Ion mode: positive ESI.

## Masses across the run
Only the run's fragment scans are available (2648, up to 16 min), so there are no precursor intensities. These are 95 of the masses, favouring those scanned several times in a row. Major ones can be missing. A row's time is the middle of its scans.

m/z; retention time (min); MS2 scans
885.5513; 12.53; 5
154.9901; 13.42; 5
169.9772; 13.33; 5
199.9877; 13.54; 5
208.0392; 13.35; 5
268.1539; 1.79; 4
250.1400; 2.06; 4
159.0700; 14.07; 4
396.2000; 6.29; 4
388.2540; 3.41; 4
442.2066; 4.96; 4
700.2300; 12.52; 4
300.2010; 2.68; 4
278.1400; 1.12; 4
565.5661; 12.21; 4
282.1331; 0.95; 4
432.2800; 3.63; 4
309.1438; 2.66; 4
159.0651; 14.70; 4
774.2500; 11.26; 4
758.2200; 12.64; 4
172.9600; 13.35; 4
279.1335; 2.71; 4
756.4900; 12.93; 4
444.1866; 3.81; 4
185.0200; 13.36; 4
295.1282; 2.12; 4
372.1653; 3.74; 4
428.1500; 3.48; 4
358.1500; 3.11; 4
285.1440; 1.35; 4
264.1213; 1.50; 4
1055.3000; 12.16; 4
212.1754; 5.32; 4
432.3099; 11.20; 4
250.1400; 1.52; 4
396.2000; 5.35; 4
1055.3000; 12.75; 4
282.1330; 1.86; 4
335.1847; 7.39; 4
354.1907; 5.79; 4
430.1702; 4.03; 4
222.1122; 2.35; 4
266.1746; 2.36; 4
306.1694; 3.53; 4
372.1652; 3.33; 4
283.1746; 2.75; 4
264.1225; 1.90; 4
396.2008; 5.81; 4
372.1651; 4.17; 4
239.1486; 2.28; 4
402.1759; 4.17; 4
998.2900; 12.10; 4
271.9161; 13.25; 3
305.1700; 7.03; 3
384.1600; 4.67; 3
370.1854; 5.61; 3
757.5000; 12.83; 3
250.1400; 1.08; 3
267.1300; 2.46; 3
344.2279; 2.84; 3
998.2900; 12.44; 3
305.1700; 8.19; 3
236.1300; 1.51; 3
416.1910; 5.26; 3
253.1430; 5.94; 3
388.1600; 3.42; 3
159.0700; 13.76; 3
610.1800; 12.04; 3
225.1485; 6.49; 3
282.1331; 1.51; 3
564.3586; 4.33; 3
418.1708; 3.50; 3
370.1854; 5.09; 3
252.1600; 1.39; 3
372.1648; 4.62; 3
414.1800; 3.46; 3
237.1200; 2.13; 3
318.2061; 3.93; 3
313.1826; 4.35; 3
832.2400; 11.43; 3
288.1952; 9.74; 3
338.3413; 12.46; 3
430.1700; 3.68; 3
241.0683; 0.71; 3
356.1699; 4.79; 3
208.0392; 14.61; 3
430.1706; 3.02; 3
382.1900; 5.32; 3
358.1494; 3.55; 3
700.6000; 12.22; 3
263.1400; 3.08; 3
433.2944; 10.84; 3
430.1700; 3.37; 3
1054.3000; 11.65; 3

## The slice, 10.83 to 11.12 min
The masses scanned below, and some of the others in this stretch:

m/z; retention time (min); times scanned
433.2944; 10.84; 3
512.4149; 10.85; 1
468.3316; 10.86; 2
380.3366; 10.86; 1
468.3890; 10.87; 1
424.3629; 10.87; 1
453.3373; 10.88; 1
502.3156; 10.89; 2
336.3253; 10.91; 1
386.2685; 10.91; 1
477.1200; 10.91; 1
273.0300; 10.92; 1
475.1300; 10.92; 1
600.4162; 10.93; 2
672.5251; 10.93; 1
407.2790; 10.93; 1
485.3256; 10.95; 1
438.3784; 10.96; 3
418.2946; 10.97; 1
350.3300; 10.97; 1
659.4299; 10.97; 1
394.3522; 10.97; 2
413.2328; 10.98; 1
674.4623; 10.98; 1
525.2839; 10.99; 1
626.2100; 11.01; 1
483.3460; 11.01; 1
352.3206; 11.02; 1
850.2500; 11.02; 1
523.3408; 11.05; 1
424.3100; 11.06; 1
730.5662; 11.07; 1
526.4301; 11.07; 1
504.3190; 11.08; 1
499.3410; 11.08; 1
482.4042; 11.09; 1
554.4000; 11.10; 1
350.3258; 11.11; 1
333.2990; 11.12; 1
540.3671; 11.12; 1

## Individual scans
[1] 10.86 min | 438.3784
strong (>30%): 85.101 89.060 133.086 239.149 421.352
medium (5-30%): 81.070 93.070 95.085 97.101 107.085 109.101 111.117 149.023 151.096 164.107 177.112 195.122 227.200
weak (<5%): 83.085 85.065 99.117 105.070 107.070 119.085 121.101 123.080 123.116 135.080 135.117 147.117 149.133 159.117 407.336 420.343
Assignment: Likely formula C23H48O6 ([M+NH4]+, ion C23H52NO6+). Likely class: Organooxygen compounds.
Peak formulas, by exact mass:
- 421.352: C23H49O6+ (loss of NH3)
- 239.149: C10H23O6+
- 227.200: C14H27O2+
- 195.122: C8H19O5+
- 164.107: C10H14NO+
- 151.096: C6H15O4+
- 119.085: C9H11+
- 111.117: C8H15+
- 109.101: C8H13+
- 107.085: C8H11+
- 97.101: C7H13+
- 95.085: C7H11+
- 93.070: C7H9+
- 85.101: C6H13+
- 81.070: C6H9+

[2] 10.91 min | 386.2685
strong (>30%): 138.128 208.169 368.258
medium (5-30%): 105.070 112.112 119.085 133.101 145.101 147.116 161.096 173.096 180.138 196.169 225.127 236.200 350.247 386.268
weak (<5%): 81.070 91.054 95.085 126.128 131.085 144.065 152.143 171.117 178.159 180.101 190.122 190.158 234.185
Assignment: Composition C24H36NO3+; not identified further.
Peak formulas, by exact mass:
- 386.268: precursor
- 368.258: C24H34NO2+ (loss of H2O)
- 350.247: C24H32NO+ (loss of 2 H2O)
- 236.200: C15H26NO+
- 225.127: C16H17O+
- 208.169: C13H22NO+
- 196.169: C12H22NO+
- 180.138: C11H18NO+
- 173.096: C12H13O+
- 161.096: C11H13O+
- 147.116: C11H15+
- 138.128: C9H16N+
- 126.128: C8H16N+
- 119.085: C9H11+
- 112.112: C7H14N+
- 105.070: C8H9+

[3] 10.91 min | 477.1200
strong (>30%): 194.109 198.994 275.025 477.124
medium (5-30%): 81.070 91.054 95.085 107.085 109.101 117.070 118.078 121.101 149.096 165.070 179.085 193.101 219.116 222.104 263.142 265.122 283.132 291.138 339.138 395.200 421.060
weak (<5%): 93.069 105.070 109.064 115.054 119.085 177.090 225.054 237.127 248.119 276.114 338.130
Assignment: Fragments with one fitting formula: 149.096 C10H13O+, 117.070 C9H9+, 109.101 C8H13+, 107.085 C8H11+, 95.085 C7H11+, 91.054 C7H7+, 81.070 C6H9+. No formula scored well. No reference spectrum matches.

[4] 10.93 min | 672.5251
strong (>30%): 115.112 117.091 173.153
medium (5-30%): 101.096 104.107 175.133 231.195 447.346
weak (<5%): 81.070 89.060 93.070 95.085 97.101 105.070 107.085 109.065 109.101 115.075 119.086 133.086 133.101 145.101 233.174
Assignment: Likely formula C34H70O11 ([M+NH4]+, ion C34H74NO11+).
Peak formulas, by exact mass:
- 231.195: C13H27O3+
- 175.133: C9H19O3+
- 173.153: C10H21O2+
- 117.091: C6H13O2+
- 115.112: C7H15O+
- 115.075: C6H11O2+
- 105.070: C8H9+
- 101.096: C6H13O+
Structure candidates for C34H70O11 [M+NH4]+, most likely first:
- CCCCOC(C)COC(C)COC(C)COC(C)COC(C)COC(C)COC(C)COC(C)COC(C)COC(C)CO 15%
- CCCCOCC(C)OCC(C)OCC(C)OCC(C)OCC(C)OCC(C)OCC(C)OCC(C)OCC(C)OCC(C)O (in silico) 12%
- something else 73%

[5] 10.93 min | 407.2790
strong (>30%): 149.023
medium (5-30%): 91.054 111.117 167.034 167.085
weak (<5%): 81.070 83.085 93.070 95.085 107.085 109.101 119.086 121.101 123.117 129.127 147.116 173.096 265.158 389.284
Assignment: Composition C24H39O5+; not identified further.
Peak formulas, by exact mass:
- 167.085: C13H11+
- 167.034: C8H7O4+
- 149.023: C8H5O3+
- 111.117: C8H15+
- 109.101: C8H13+
- 91.054: C7H7+
- 81.070: C6H9+

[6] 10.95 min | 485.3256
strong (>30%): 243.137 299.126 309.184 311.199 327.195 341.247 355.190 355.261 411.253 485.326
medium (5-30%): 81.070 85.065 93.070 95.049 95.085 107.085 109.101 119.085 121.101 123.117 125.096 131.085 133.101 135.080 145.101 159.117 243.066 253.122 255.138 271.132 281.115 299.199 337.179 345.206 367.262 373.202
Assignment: Composition C30H45O5+; not identified further.
Peak formulas, by exact mass:
- 485.326: precursor
- 411.253: C26H35O4+ (loss of C4H10O)
- 367.262: C25H35O2+
- 355.261: C24H35O2+
- 355.190: C22H27O4+
- 345.206: C21H29O4+
- 341.247: C23H33O2+
- 327.195: C21H27O3+
- 311.199: C21H27O2+
- 309.184: C21H25O2+
- 299.199: C20H27O2+
- 299.126: C18H19O4+
- 271.132: C17H19O3+
- 255.138: C17H19O2+
- 253.122: C17H17O2+
- 243.137: C16H19O2+
- 243.066: C14H11O4+
- 159.117: C12H15+
- 135.080: C9H11O+
- 131.085: C10H11+
- 125.096: C8H13O+
- 123.117: C9H15+
- 119.085: C9H11+
- 109.101: C8H13+
- 107.085: C8H11+
- 95.085: C7H11+
- 95.049: C6H7O+
- 93.070: C7H9+
- 85.065: C5H9O+
- 81.070: C6H9+

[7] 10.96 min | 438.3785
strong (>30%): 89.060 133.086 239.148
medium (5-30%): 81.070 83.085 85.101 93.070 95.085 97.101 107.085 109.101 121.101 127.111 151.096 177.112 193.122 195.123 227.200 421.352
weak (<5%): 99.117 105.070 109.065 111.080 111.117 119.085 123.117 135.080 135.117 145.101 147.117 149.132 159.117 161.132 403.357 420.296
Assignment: Likely formula C23H48O6 ([M+NH4]+, ion C23H52NO6+).
Peak formulas, by exact mass:
- 421.352: C23H49O6+ (loss of NH3)
- 239.148: C10H23O6+
- 227.200: C14H27O2+
- 195.123: C8H19O5+
- 193.122: C12H17O2+
- 159.117: C12H15+
- 151.096: C6H15O4+
- 135.117: C10H15+
- 127.111: C8H15O+
- 119.085: C9H11+
- 109.101: C8H13+
- 107.085: C8H11+
- 97.101: C7H13+
- 95.085: C7H11+
- 93.070: C7H9+
- 85.101: C6H13+
- 83.085: C6H11+
- 81.070: C6H9+

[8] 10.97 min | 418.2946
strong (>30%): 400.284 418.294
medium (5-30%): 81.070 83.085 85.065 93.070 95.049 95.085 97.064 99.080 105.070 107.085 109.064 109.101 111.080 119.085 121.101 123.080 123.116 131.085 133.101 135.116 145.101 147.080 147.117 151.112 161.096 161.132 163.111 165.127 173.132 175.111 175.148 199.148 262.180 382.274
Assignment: Composition C25H40NO4+; not identified further.
Peak formulas, by exact mass:
- 418.294: precursor
- 400.284: C25H38NO3+ (loss of H2O)
- 382.274: C25H36NO2+ (loss of 2 H2O)
- 262.180: C16H24NO2+
- 199.148: C15H19+
- 175.148: C13H19+
- 175.111: C12H15O+
- 173.132: C13H17+
- 165.127: C11H17O+
- 163.111: C11H15O+
- 161.132: C12H17+
- 161.096: C11H13O+
- 151.112: C10H15O+
- 147.117: C11H15+
- 147.080: C10H11O+
- 135.116: C10H15+
- 131.085: C10H11+
- 123.116: C9H15+
- 123.080: C8H11O+
- 119.085: C9H11+
- 111.080: C7H11O+
- 109.101: C8H13+
- 109.064: C7H9O+
- 107.085: C8H11+
- 105.070: C8H9+
- 99.080: C6H11O+
- 97.064: C6H9O+
- 95.085: C7H11+
- 95.049: C6H7O+
- 93.070: C7H9+
- 85.065: C5H9O+
- 83.085: C6H11+
- 81.070: C6H9+

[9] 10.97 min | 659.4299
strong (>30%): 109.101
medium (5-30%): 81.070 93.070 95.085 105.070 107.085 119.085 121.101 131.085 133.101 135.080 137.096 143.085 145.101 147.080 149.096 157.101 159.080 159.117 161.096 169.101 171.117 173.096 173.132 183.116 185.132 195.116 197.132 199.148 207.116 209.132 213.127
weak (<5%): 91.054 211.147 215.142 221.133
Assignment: Fucoxanthin, C42H58O6, [M+H]+, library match (level 2). SMILES CC(C=CC=C(C)C(=O)CC12OC1(C)CC(O)CC2(C)C)=CC=CC=C(C)C=CC=C(C)C=C=C1C(C)(C)CC(OC(C)=O)CC1(C)O.
Peak formulas, by exact mass:
- 221.133: C17H17+
- 215.142: C15H19O+
- 213.127: C15H17O+
- 211.147: C16H19+
- 209.132: C16H17+
- 207.116: C16H15+
- 199.148: C15H19+
- 197.132: C15H17+
- 195.116: C15H15+
- 185.132: C14H17+
- 183.116: C14H15+
- 173.132: C13H17+
- 173.096: C12H13O+
- 171.117: C13H15+
- 169.101: C13H13+
- 161.096: C11H13O+
- 159.117: C12H15+
- 159.080: C11H11O+
- 157.101: C12H13+
- 149.096: C10H13O+
- 147.080: C10H11O+
- 143.085: C11H11+
- 137.096: C9H13O+
- 135.080: C9H11O+
- 131.085: C10H11+
- 119.085: C9H11+
- 109.101: C8H13+
- 107.085: C8H11+
- 105.070: C8H9+
- 95.085: C7H11+
- 93.070: C7H9+
- 81.070: C6H9+

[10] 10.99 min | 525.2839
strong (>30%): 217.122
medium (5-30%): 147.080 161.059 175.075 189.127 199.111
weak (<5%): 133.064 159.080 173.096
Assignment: Best formula C31H40O7 as [M+H]+; not identified further.
Peak formulas, by exact mass:
- 217.122: C14H17O2+
- 199.111: C14H15O+
- 189.127: C13H17O+
- 175.075: C11H11O2+
- 161.059: C10H9O2+
- 159.080: C11H11O+
- 147.080: C10H11O+

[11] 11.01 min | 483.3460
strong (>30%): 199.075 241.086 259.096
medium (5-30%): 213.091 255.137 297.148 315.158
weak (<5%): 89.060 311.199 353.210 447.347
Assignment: Tentative composition C31H47O4+.
Peak formulas, by exact mass:
- 315.158: C19H23O4+
- 297.148: C19H21O3+
- 259.096: C15H15O4+
- 255.137: C17H19O2+
- 241.086: C15H13O3+
- 213.091: C14H13O2+
- 199.075: C13H11O2+

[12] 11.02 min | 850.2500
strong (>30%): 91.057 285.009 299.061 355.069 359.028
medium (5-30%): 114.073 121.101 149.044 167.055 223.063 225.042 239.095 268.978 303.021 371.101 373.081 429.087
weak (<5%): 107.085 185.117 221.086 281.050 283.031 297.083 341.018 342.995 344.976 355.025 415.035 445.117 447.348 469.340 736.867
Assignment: Reads as siloxane background ion.

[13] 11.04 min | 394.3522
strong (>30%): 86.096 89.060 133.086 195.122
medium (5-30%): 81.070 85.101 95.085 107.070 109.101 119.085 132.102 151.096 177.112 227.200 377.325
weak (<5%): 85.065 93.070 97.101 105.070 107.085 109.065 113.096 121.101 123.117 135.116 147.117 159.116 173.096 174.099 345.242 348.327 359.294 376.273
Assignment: Composition C21H48NO5+; not identified further. Likely class: Organooxygen compounds.
Peak formulas, by exact mass:
- 377.325: C21H45O5+ (loss of NH3)
- 195.122: C8H19O5+
- 151.096: C6H15O4+
- 123.117: C9H15+
- 119.085: C9H11+
- 109.101: C8H13+
- 107.085: C8H11+
- 107.070: C4H11O3+
- 95.085: C7H11+
- 85.101: C6H13+
- 81.070: C6H9+

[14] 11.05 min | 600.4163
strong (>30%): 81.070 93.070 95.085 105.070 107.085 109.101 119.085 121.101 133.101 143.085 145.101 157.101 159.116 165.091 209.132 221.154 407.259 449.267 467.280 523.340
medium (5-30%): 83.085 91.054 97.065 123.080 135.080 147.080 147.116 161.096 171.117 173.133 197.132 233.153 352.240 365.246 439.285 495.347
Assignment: Fragments with one fitting formula: 173.133 C13H17+, 171.117 C13H15+, 159.116 C12H15+, 157.101 C12H13+, 147.116 C11H15+, 143.085 C11H11+, 135.080 C9H11O+, 123.080 C8H11O+, 119.085 C9H11+, 109.101 C8H13+, 107.085 C8H11+, 105.070 C8H9+, 97.065 C6H9O+, 95.085 C7H11+, 93.070 C7H9+, 91.054 C7H7+, 83.085 C6H11+, 81.070 C6H9+. No formula scored well. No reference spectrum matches.

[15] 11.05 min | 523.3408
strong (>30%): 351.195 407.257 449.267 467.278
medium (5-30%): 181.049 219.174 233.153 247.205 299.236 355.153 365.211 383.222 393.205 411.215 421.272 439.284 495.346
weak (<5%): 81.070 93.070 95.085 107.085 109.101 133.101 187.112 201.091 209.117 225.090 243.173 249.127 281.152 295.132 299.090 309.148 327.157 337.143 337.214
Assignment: Tentative composition C33H47O5+.
Peak formulas, by exact mass:
- 495.346: C32H47O4+ (loss of CO)
- 467.278: C29H39O5+ (loss of C4H8)
- 449.267: C29H37O4+ (loss of C4H10O)
- 439.284: C28H39O4+ (loss of C5H8O)
- 421.272: C28H37O3+
- 411.215: C25H31O5+
- 407.257: C27H35O3+
- 393.205: C25H29O4+
- 383.222: C24H31O4+
- 365.211: C24H29O3+
- 355.153: C21H23O5+
- 351.195: C23H27O3+
- 309.148: C20H21O3+
- 299.236: C21H31O+
- 247.205: C17H27O+
- 233.153: C15H21O2+
- 219.174: C15H23O+
- 187.112: C13H15O+
- 181.049: C9H9O4+

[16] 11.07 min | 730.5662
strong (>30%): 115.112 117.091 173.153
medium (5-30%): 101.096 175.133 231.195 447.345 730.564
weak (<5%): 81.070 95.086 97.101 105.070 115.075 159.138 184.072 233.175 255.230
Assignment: Likely formula C37H76O12 ([M+NH4]+, ion C37H80NO12+).
Peak formulas, by exact mass:
- 730.564: precursor
- 231.195: C13H27O3+
- 175.133: C9H19O3+
- 173.153: C10H21O2+
- 117.091: C6H13O2+
- 115.112: C7H15O+
- 101.096: C6H13O+
Structure candidates for C37H76O12 [M+NH4]+, most likely first:
- CCCCOCC(C)OCC(C)OCC(C)OCC(C)OCC(C)OCC(C)OCC(C)OCC(C)OCC(C)OCC(C)OCC(C)O 38%
- CCCCOC(C)COC(C)COC(C)COC(C)COC(C)COC(C)COC(C)COC(C)COC(C)COC(C)COC(C)CO 13%
- CCCCOCCCOCCCOCCCOCCCOCCCOCCCOCCCOCCCOCCCOCCCOCCCO 3%
- something else 46%

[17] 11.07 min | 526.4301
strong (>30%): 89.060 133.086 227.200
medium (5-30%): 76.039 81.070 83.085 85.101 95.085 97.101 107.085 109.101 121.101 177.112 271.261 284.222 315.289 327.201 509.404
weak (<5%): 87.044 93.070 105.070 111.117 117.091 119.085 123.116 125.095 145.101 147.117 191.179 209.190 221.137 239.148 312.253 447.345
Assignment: Likely formula C27H56O8 ([M+NH4]+, ion C27H60NO8+).
Peak formulas, by exact mass:
- 509.404: C27H57O8+ (loss of NH3)
- 327.201: C14H31O8+
- 284.222: C16H30NO3+
- 227.200: C14H27O2+
- 119.085: C9H11+
- 117.091: C6H13O2+
- 109.101: C8H13+
- 107.085: C8H11+
- 97.101: C7H13+
- 95.085: C7H11+
- 85.101: C6H13+
- 83.085: C6H11+
- 81.070: C6H9+
Structure candidates for C27H56O8 [M+NH4]+, most likely first:
- CCCCCCCCCCCCCOCCOCCOCCOCCOCCOCCOCCO 45%
- CC(C)CCCCCCCCCCOCCOCCOCCOCCOCCOCCOCCO 6%
- something else 49%

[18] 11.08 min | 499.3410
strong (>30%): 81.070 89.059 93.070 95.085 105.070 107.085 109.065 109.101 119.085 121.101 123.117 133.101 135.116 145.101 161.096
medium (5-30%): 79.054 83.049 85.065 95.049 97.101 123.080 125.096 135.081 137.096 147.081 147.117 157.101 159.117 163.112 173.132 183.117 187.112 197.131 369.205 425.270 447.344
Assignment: Composition C31H47O5+; not identified further.
Peak formulas, by exact mass:
- 369.205: C23H29O4+
- 187.112: C13H15O+
- 183.117: C14H15+
- 173.132: C13H17+
- 163.112: C11H15O+
- 161.096: C11H13O+
- 159.117: C12H15+
- 157.101: C12H13+
- 147.117: C11H15+
- 147.081: C10H11O+
- 137.096: C9H13O+
- 135.116: C10H15+
- 135.081: C9H11O+
- 125.096: C8H13O+
- 123.117: C9H15+
- 123.080: C8H11O+
- 119.085: C9H11+
- 109.101: C8H13+
- 109.065: C7H9O+
- 107.085: C8H11+
- 105.070: C8H9+
- 97.101: C7H13+
- 95.085: C7H11+
- 95.049: C6H7O+
- 93.070: C7H9+
- 85.065: C5H9O+
- 83.049: C5H7O+
- 81.070: C6H9+
- 79.054: C6H7+
Structure candidates for C31H46O5 [M+H]+, most likely first:
- CCC(C)C(=O)C12C(=O)C3(CC=C(C)C)OC1(O)C(CC=C(C)C)(CC(CC=C(C)C)C2(C)C)C3=O 15%
- CC(C)=CC=C1OC(=O)C2(C)CC(CC=C(C)C)C(C)(CCC=C(C)C)C(C(=O)C(C)C)C(=O)C12O 7%
- CC(=O)OC1CCC2(C)C(CCC3(C)C2C(=O)C=C2C4C(C)CCCC4(C)CCC23C)C1(C)C(=O)O 6%
- CC(C)=CCC1=C2OC(C(C)(C)O)CCC3(C)C(CC=C(C)C)CC(C)(C1=O)C(=O)C23C(=O)C(C)C 4%
- CC(=O)OC1CC2(C)C(CC=C3C4(C)CCC(O)C(C)C4CCC32C)C1=C(CCC=C(C)C)C(=O)O 4%
- something else 64%

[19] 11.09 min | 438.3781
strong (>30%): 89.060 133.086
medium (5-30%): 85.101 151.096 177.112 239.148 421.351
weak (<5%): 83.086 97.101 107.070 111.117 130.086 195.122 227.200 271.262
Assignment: Likely formula C23H48O6 ([M+NH4]+, ion C23H52NO6+).
Peak formulas, by exact mass:
- 421.351: C23H49O6+ (loss of NH3)
- 239.148: C10H23O6+
- 227.200: C14H27O2+
- 195.122: C8H19O5+
- 151.096: C6H15O4+
- 85.101: C6H13+

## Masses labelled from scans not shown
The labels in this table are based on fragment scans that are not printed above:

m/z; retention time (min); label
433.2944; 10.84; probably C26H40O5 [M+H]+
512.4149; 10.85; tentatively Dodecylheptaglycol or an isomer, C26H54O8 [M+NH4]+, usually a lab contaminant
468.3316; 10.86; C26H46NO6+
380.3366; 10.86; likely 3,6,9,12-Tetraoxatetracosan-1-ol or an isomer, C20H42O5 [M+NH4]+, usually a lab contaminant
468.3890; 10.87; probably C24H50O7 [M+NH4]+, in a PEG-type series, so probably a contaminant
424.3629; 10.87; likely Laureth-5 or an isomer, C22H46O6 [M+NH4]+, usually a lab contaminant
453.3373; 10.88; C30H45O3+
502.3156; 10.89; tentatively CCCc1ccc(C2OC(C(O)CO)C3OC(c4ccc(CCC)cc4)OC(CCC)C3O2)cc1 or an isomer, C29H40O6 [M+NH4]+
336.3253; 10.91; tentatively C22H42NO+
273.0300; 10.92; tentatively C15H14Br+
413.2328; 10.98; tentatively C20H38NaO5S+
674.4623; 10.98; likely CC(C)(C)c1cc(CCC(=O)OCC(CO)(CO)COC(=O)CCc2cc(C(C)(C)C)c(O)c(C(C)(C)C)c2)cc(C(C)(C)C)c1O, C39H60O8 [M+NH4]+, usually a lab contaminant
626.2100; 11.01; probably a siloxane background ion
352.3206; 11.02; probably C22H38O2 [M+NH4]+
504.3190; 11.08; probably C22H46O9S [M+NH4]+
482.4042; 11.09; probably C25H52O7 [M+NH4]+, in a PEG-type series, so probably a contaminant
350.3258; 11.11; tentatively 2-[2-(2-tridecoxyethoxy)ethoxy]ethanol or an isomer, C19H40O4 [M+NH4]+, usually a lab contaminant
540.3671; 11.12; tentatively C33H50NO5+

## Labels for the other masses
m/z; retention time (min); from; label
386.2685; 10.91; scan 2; C24H36NO3+
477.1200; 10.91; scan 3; unknown
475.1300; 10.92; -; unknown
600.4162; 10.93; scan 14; unknown
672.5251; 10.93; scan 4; probably C34H70O11 [M+NH4]+
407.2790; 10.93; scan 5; C24H39O5+
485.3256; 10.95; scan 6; C30H45O5+
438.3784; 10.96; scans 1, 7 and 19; probably C23H48O6 [M+NH4]+, in a PEG-type series, so probably a contaminant
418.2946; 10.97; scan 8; C25H40NO4+
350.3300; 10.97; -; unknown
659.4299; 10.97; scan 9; putatively Fucoxanthin, C42H58O6 [M+H]+
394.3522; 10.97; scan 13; C21H48NO5+, in a PEG-type series, so probably a contaminant
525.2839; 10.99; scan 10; probably C31H40O7 [M+H]+
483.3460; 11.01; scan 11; tentatively C31H47O4+
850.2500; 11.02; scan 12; probably a siloxane background ion
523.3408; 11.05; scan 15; tentatively C33H47O5+
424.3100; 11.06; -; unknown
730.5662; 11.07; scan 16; probably C37H76O12 [M+NH4]+
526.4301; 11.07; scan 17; probably C27H56O8 [M+NH4]+, in a PEG-type series, so probably a contaminant
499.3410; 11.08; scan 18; C31H47O5+
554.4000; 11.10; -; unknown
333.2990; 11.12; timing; probably [M+H]+ of the molecule that gives 350.3258 (tentatively 2-[2-(2-tridecoxyethoxy)ethoxy]ethanol or an isomer), usually a lab contaminant

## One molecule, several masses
- At 11.11 min, 2 masses probably come from one molecule, tentatively 2-[2-(2-tridecoxyethoxy)ethoxy]ethanol or an isomer (C19H40O4), usually a lab contaminant: 350.3258 [M+NH4]+ and 333.2990 [M+H]+.